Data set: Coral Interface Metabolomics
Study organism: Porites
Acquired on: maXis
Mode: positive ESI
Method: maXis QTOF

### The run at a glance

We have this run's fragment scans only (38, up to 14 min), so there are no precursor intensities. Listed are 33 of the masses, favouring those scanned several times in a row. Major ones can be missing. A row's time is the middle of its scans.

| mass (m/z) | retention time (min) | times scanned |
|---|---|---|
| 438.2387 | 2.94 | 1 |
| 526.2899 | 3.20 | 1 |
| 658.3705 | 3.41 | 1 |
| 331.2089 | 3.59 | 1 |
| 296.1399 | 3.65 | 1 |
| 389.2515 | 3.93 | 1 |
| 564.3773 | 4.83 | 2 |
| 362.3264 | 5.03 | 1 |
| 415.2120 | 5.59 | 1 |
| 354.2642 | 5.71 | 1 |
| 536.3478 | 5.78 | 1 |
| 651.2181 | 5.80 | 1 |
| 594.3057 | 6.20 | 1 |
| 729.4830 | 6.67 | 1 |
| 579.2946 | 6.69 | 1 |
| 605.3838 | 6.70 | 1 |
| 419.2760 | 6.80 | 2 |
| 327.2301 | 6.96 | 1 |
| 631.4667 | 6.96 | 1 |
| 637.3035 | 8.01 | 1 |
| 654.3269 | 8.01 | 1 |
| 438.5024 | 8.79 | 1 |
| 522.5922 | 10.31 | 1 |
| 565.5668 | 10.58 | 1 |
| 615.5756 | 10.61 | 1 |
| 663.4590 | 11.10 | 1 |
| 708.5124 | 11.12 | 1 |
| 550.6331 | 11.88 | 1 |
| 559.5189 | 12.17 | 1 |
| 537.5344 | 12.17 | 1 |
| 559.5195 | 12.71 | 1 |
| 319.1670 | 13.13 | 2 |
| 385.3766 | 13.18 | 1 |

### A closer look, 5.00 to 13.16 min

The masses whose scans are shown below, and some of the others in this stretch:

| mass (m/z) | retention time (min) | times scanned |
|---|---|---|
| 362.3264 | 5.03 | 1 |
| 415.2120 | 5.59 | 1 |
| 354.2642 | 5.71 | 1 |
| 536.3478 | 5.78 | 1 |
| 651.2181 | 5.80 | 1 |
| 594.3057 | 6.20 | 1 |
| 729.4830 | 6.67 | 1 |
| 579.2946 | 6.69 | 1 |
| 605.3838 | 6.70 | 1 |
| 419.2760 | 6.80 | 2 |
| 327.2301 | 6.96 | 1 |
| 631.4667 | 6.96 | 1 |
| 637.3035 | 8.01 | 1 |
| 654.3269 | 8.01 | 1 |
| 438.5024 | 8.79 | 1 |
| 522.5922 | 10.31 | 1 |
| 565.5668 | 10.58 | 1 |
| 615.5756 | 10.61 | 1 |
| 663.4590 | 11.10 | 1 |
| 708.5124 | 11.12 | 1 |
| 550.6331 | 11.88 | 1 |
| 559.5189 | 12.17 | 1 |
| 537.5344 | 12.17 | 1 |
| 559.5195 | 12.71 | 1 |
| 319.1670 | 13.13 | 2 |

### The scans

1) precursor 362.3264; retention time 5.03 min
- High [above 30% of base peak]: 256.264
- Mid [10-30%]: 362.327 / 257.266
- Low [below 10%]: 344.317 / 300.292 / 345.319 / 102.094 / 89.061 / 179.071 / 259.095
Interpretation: The ion is C20H44NO4+. Confidence 0.96.
Assigned peaks: 256.264: C16H34NO+; 344.317: C20H42NO3+ loss of H2O; 362.327: C20H44NO4+ precursor

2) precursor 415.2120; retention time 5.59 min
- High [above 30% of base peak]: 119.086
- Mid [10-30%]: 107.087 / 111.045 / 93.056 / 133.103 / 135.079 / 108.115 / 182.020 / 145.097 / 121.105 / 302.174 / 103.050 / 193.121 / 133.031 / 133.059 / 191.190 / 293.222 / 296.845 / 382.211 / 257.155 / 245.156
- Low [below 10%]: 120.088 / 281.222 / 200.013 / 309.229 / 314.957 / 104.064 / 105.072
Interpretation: Tentative composition C24H31O6+.

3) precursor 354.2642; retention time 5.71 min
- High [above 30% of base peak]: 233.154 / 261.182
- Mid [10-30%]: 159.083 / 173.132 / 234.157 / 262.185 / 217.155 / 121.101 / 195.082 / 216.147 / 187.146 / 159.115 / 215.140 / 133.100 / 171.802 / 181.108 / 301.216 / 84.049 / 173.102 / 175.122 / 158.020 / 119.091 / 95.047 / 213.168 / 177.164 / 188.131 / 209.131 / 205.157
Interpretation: Tentative composition C20H36NO4+. Much of the strong signal is not assigned to this ion.

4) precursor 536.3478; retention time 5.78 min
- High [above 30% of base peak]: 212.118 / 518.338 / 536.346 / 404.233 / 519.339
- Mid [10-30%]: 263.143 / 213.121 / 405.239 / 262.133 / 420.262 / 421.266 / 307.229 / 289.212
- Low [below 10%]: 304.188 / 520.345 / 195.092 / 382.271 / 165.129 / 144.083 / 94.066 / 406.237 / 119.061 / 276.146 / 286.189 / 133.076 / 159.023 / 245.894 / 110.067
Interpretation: Precursor loses H2O to 518.338. Small ions: 133.076 C8H9N2+.

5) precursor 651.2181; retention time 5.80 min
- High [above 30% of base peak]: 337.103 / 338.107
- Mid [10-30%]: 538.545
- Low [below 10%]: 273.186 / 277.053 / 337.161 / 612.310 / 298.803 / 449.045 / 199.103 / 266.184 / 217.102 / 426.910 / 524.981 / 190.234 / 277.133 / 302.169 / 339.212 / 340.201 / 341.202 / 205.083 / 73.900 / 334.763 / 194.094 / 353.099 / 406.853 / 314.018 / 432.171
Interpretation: Formula candidates: C33H35N2O12+, score 0.10.

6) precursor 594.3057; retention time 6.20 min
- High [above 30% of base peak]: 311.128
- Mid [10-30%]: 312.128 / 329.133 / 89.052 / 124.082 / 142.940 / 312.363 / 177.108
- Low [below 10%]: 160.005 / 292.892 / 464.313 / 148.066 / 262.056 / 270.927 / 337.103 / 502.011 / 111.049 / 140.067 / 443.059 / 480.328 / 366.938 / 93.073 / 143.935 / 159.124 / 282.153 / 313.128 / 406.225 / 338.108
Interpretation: Small ions: 159.124 C6H15N4O+.

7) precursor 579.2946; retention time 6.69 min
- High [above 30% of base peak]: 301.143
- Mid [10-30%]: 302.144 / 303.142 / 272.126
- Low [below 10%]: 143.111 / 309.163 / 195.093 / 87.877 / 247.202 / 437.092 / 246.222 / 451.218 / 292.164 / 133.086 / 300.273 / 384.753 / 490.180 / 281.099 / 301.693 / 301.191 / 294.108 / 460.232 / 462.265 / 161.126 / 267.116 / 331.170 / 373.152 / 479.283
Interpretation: Small ions: 133.086 C6H13O3+.

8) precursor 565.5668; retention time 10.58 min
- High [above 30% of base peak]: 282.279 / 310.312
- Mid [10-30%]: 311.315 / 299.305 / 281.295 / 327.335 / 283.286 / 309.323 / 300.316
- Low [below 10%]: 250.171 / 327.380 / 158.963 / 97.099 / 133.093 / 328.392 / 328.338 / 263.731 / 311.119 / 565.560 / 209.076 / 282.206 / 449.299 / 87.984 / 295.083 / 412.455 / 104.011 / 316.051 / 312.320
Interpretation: C36H73N2O2+; most likely C36H72N2O2 as [M+H]+. No structure assigned. Confidence 0.75.
Assigned peaks: 281.295: C18H37N2+; 282.279: C18H36NO+; 299.305: C18H39N2O+; 310.312: C20H40NO+; 327.335: C20H43N2O+; 565.560: C36H73N2O2+ precursor
Structure candidates for C36H72N2O2 [M+H]+, most likely first: N-[2-(hexadecanoylamino)ethyl]octadecanamide, CCCCCCCCCCCCCCCCCC(=O)NCCNC(=O)CCCCCCCCCCCCCCC: 0.25; N-[4-(hexadecanoylamino)butyl]hexadecanamide, CCCCCCCCCCCCCCCC(=O)NCCCCNC(=O)CCCCCCCCCCCCCCC: 0.14; not listed: 0.61

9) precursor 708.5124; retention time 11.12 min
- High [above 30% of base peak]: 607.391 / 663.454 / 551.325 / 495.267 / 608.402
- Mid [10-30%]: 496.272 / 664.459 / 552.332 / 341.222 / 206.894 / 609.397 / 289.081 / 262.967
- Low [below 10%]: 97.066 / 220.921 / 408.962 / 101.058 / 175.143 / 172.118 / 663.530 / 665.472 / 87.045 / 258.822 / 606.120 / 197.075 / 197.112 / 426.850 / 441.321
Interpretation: Precursor loses C2H7N to 663.454. Small ions: 97.066 C6H9O+, 87.045 C4H7O2+.

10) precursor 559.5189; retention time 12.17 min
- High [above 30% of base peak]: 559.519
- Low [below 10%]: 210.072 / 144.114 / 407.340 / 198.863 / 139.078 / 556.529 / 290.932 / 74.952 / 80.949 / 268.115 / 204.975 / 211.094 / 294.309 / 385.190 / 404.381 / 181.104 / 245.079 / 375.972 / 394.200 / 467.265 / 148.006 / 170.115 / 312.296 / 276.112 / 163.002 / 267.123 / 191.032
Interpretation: Tentative composition C34H68N2NaO2+. This ion alone may not settle the call.

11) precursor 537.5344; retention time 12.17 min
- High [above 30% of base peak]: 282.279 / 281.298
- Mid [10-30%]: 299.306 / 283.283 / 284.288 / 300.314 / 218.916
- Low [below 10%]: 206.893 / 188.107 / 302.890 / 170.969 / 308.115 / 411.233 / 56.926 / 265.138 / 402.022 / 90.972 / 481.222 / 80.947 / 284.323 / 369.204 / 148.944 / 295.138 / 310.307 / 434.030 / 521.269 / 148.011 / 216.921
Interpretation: C34H69N2O2+; most likely C34H68N2O2 as [M+H]+. No structure assigned. Confidence 0.77.
Assigned peaks: 282.279: C18H36NO+; 299.306: C18H39N2O+
Structure candidates for C34H68N2O2 [M+H]+, most likely first: N-[2-(hexadecanoylamino)ethyl]hexadecanamide, CCCCCCCCCCCCCCCC(=O)NCCNC(=O)CCCCCCCCCCCCCCC: 0.31; 2-hexyl-N-[2-(2-hexyldecanoylamino)ethyl]decanamide, CCCCCCCCC(CCCCCC)C(=O)NCCNC(=O)C(CCCCCC)CCCCCCCC: 0.05; not listed: 0.64

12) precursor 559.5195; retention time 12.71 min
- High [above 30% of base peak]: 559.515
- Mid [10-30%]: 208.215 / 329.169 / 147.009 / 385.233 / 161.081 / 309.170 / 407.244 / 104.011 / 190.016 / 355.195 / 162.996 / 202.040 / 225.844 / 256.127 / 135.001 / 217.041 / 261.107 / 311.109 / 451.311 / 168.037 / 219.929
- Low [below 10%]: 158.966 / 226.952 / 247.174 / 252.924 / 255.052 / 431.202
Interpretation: Tentative composition C34H68N2NaO2+. This ion alone may not settle the call.

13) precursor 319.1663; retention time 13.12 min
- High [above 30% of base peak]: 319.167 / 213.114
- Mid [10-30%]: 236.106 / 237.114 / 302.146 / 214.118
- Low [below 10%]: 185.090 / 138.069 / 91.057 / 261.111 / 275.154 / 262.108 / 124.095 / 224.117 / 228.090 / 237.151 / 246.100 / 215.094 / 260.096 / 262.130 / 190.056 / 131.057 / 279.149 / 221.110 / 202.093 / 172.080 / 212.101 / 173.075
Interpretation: Tentative composition C18H19N6+.

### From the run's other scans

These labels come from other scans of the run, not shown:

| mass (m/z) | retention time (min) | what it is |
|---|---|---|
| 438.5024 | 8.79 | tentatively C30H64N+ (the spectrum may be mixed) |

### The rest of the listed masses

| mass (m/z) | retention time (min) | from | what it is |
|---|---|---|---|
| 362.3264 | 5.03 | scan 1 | C20H44NO4+ |
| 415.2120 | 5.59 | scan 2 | tentatively C24H31O6+ |
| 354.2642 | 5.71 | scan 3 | tentatively C20H36NO4+ (the spectrum may be mixed) |
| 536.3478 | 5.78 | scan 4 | unknown |
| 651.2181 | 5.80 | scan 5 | unknown |
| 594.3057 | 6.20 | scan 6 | unknown |
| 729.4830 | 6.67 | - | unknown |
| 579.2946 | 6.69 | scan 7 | unknown |
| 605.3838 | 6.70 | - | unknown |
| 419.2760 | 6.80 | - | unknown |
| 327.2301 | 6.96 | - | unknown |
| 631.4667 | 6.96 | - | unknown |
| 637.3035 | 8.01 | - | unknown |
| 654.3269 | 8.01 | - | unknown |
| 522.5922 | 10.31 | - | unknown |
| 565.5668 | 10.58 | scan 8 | probably C36H72N2O2 [M+H]+ |
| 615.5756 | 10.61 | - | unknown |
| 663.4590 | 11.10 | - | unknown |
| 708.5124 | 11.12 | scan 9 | unknown |
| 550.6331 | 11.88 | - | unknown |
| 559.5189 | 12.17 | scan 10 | tentatively C34H68N2NaO2+ |
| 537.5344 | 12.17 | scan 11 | probably C34H68N2O2 [M+H]+ |
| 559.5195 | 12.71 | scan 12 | tentatively C34H68N2NaO2+ |
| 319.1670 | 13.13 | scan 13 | tentatively C18H19N6+ |